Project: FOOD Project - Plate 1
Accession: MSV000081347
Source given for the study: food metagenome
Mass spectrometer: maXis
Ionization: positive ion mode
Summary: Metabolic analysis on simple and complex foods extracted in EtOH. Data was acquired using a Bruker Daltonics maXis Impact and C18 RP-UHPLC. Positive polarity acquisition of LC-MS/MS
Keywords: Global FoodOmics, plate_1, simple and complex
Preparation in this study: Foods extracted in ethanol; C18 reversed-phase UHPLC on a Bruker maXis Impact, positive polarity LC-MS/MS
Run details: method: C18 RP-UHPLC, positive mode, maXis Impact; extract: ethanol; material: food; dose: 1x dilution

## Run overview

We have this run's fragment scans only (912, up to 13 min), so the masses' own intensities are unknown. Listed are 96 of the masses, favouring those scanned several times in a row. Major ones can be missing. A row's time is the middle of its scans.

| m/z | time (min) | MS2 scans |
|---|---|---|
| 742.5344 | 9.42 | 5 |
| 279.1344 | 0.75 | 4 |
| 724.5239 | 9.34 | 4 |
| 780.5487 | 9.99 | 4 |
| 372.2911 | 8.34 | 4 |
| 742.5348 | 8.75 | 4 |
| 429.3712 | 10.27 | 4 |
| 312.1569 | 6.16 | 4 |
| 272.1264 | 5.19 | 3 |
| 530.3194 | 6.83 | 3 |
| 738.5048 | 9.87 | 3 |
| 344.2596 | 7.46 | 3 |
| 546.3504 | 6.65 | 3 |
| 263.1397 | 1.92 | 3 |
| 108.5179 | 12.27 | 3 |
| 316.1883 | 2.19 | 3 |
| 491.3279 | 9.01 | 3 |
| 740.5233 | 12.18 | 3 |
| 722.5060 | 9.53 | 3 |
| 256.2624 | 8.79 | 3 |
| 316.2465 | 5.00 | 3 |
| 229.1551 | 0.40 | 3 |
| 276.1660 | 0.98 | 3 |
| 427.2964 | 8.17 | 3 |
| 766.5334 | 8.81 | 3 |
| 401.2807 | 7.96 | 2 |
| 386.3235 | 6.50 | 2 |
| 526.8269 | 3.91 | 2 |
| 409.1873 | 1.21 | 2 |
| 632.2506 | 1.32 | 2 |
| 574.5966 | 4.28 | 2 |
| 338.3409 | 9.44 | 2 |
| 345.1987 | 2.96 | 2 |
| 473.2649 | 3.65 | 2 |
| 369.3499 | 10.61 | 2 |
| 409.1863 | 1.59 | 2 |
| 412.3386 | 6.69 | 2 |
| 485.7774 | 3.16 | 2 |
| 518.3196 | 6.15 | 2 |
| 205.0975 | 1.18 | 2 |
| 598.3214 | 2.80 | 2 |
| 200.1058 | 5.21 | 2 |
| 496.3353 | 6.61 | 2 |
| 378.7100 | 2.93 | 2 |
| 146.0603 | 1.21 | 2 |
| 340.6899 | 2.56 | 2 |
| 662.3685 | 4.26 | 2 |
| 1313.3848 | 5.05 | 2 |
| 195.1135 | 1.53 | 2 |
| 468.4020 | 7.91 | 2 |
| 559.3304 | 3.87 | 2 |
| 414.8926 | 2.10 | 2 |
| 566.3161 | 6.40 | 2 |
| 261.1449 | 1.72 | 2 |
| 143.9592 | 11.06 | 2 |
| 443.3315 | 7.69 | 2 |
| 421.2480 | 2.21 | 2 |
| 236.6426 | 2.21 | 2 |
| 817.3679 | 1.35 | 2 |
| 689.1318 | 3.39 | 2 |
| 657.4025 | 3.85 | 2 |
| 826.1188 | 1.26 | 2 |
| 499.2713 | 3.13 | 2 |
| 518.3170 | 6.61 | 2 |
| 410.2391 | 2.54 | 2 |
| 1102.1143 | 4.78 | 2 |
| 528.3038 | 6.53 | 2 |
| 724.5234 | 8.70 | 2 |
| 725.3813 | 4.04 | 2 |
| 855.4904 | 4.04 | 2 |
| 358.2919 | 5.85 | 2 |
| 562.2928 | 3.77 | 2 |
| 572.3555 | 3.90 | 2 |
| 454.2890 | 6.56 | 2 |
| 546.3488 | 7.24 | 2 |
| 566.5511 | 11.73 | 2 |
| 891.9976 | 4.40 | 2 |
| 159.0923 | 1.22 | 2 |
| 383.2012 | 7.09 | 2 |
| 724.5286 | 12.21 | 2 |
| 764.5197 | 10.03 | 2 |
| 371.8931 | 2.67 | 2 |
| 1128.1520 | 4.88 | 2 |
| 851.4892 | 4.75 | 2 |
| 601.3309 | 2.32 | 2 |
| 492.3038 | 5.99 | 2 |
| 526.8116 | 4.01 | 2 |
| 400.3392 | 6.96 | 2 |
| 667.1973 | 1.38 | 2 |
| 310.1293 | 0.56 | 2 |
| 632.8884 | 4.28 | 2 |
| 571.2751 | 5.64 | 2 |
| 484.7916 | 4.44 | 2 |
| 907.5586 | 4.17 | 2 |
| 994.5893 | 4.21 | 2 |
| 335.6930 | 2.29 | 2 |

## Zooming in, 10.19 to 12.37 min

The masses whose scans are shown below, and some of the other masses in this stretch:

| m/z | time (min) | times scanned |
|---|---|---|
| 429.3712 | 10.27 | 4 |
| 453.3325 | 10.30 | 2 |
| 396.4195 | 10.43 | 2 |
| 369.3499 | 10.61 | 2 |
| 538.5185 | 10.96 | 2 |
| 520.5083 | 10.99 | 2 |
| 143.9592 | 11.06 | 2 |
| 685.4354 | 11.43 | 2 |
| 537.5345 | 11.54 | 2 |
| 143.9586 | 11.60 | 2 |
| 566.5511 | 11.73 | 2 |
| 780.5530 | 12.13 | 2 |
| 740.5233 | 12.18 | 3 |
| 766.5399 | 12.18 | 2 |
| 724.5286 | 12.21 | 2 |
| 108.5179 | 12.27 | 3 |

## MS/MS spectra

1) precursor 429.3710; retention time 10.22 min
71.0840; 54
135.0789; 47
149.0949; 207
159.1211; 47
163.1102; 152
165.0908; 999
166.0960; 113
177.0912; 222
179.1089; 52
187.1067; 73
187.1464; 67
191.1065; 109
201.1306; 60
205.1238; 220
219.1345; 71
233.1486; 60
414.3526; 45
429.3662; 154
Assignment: The ion is C29H49O2+.
Annotated peaks: m/z 429.3662 precursor; m/z 219.1345 C14H19O2+; m/z 191.1065 C12H15O2+; m/z 187.1464 C14H19+; m/z 177.0912 C11H13O2+; m/z 165.0908 C10H13O2+; m/z 163.1102 C11H15O+; m/z 149.0949 C10H13O+; m/z 135.0789 C9H11O+; m/z 71.0840 C5H11+
Structure candidates for C29H48O2 [M+H]+, most likely first: Cc1c(C)c2c(c(C)c1O)CCC(C)(C=CCC(C)CCCC(C)CCCC(C)C)O2: 0.26; something else: 0.74

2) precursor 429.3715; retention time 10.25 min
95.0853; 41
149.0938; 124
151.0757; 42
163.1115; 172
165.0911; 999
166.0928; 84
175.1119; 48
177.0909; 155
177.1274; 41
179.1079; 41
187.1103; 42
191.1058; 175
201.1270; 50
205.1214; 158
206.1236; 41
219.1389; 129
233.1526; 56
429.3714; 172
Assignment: The ion is C29H49O2+.
Annotated peaks: m/z 429.3714 precursor; m/z 233.1526 C15H21O2+; m/z 219.1389 C14H19O2+; m/z 205.1214 C13H17O2+; m/z 201.1270 C14H17O+; m/z 191.1058 C12H15O2+; m/z 187.1103 C13H15O+; m/z 177.1274 C12H17O+; m/z 177.0909 C11H13O2+; m/z 175.1119 C12H15O+; m/z 165.0911 C10H13O2+; m/z 163.1115 C11H15O+; m/z 151.0757 C9H11O2+; m/z 149.0938 C10H13O+; m/z 95.0853 C7H11+
Structure candidates, most likely first: Cc1c(C)c2c(c(C)c1O)C=CC(C)(CCCC(C)CCCC(C)CCCC(C)C)O2 as [M+H]+: 0.12; Tocopherylquinone, CC1=C(C)C(=O)C(CCC(C)(O)CCCC(C)CCCC(C)CCCC(C)C)=C(C)C1=O as [M+H-H2O]+: 0.09; Cc1c(C)c2c(c(C)c1O)CCC(C)(CCCC(C)CCCC(C)CCCC(C)(C)O)O2 as [M+H-H2O]+: 0.04; 13-hydroxy-alpha-tocopherol, Cc1c(C)c2c(c(C)c1O)CCC(C)(CCCC(C)CCCC(C)CCCC(C)CO)O2 as [M+H-H2O]+: 0.03; something else: 0.72

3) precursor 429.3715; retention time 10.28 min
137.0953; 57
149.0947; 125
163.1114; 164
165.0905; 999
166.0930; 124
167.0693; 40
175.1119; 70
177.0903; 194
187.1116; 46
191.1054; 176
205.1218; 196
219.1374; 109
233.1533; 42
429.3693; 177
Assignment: The ion is C29H49O2+.
Annotated peaks: m/z 429.3693 precursor; m/z 233.1533 C15H21O2+; m/z 219.1374 C14H19O2+; m/z 205.1218 C13H17O2+; m/z 191.1054 C12H15O2+; m/z 187.1116 C13H15O+; m/z 177.0903 C11H13O2+; m/z 175.1119 C12H15O+; m/z 165.0905 C10H13O2+; m/z 163.1114 C11H15O+; m/z 149.0947 C10H13O+; m/z 137.0953 C9H13O+
Structure candidates, most likely first: Cc1c(C)c2c(c(C)c1O)C=CC(C)(CCCC(C)CCCC(C)CCCC(C)C)O2 as [M+H]+: 0.12; Tocopherylquinone, CC1=C(C)C(=O)C(CCC(C)(O)CCCC(C)CCCC(C)CCCC(C)C)=C(C)C1=O as [M+H-H2O]+: 0.09; Cc1c(C)c2c(c(C)c1O)CCC(C)(CCCC(C)CCCC(C)CCCC(C)(C)O)O2 as [M+H-H2O]+: 0.04; 13-hydroxy-alpha-tocopherol, Cc1c(C)c2c(c(C)c1O)CCC(C)(CCCC(C)CCCC(C)CCCC(C)CO)O2 as [M+H-H2O]+: 0.03; something else: 0.72

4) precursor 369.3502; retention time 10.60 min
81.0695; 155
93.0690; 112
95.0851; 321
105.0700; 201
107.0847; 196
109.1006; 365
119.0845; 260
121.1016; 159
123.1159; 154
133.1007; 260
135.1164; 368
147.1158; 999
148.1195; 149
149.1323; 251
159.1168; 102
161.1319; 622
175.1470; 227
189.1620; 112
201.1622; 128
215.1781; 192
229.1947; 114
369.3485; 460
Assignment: The ion is C27H45+.
Annotated peaks: m/z 369.3485 precursor; m/z 229.1947 C17H25+; m/z 215.1781 C16H23+; m/z 201.1622 C15H21+; m/z 189.1620 C14H21+; m/z 175.1470 C13H19+; m/z 161.1319 C12H17+; m/z 159.1168 C12H15+; m/z 149.1323 C11H17+; m/z 147.1158 C11H15+; m/z 135.1164 C10H15+; m/z 133.1007 C10H13+; m/z 123.1159 C9H15+; m/z 121.1016 C9H13+; m/z 119.0845 C9H11+; m/z 109.1006 C8H13+; m/z 107.0847 C8H11+; m/z 105.0700 C8H9+; m/z 95.0851 C7H11+; m/z 93.0690 C7H9+; m/z 81.0695 C6H9+

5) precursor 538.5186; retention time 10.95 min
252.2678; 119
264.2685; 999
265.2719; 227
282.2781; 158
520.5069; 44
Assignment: Level 3: Cer 18:1;O2/16:0 | C34H67NO3 | [M+H]+.
Annotated peaks: m/z 520.5069 C34H66NO2+ (H2O lost); m/z 282.2781 C18H36NO+; m/z 264.2685 C18H34N+; m/z 252.2678 C17H34N+

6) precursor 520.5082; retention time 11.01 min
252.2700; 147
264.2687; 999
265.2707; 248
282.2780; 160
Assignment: Appears at about the same time as scan 5, and together they fit one molecule, C34H67NO3, as [M+H]+ there and [M+H-H2O]+ here. Cer 18:1;O2/16:0, C34H67NO3, [M+H-H2O]+; ceramide by its class-specific fragments.
Annotated peaks: m/z 282.2780 C18H36NO+; m/z 264.2687 C18H34N+; m/z 252.2700 C17H34N+

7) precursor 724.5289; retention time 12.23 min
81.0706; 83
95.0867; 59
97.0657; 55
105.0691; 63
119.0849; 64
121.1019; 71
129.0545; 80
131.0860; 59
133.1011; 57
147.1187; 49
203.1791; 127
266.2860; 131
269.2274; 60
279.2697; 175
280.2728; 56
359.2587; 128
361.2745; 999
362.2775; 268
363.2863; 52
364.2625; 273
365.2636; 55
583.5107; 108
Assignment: Level 3: C41H74NO7P | [M+H]+ | PE O-36:5 or isomer. Sum composition; the individual chains are not resolved.
Annotated peaks: m/z 279.2697 C19H35O+; m/z 269.2274 C20H29+; m/z 203.1791 C15H23+; m/z 133.1011 C10H13+; m/z 131.0860 C10H11+; m/z 129.0545 C6H9O3+; m/z 121.1019 C9H13+; m/z 119.0849 C9H11+; m/z 105.0691 C8H9+; m/z 97.0657 C6H9O+; m/z 95.0867 C7H11+; m/z 81.0706 C6H9+

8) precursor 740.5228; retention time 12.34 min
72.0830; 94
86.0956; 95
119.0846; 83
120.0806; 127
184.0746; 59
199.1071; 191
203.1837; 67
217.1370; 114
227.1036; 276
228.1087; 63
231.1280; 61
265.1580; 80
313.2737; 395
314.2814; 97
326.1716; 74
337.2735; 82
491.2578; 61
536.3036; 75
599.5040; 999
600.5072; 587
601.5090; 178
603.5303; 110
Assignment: The ion is C41H75NO8P+.
Annotated peaks: m/z 603.5303 C39H71O4+; m/z 600.5072 C35H71NO4P+; m/z 599.5040 C39H67O4+; m/z 337.2735 C21H37O3+; m/z 314.2814 C22H36N+; m/z 313.2737 C19H37O3+; m/z 265.1580 C19H21O+; m/z 199.1071 C7H20O4P+; m/z 120.0806 C8H10N+; m/z 119.0846 C9H11+; m/z 86.0956 C5H12N+

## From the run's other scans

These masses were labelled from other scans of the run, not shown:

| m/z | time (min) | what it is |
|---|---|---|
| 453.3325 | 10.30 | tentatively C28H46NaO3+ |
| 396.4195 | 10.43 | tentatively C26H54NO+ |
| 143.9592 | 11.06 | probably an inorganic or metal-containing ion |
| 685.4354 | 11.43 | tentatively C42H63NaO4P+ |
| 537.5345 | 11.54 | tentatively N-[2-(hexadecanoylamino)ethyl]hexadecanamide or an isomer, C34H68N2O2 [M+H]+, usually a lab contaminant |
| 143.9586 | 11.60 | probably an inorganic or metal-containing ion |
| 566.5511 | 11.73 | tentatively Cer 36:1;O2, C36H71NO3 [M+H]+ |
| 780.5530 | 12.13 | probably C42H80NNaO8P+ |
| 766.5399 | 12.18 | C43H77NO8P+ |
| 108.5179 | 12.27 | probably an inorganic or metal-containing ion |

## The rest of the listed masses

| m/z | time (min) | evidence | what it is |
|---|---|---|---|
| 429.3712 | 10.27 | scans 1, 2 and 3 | C29H49O2+ |
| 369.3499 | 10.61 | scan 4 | C27H45+ |
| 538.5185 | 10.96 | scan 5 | Cer 18:1;O2/16:0, C34H67NO3 [M+H]+ |
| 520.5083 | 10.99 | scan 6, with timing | probably [M+H-H2O]+ of the molecule that gives 538.5185 (Cer 18:1;O2/16:0) |
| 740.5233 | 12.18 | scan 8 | C41H75NO8P+ |
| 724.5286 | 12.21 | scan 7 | tentatively PE O-36:5 or an isomer, C41H74NO7P [M+H]+ |

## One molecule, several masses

- At 10.96 min, 2 masses probably come from one molecule, Cer 18:1;O2/16:0 (C34H67NO3): 538.5185 [M+H]+ and 520.5083 [M+H-H2O]+.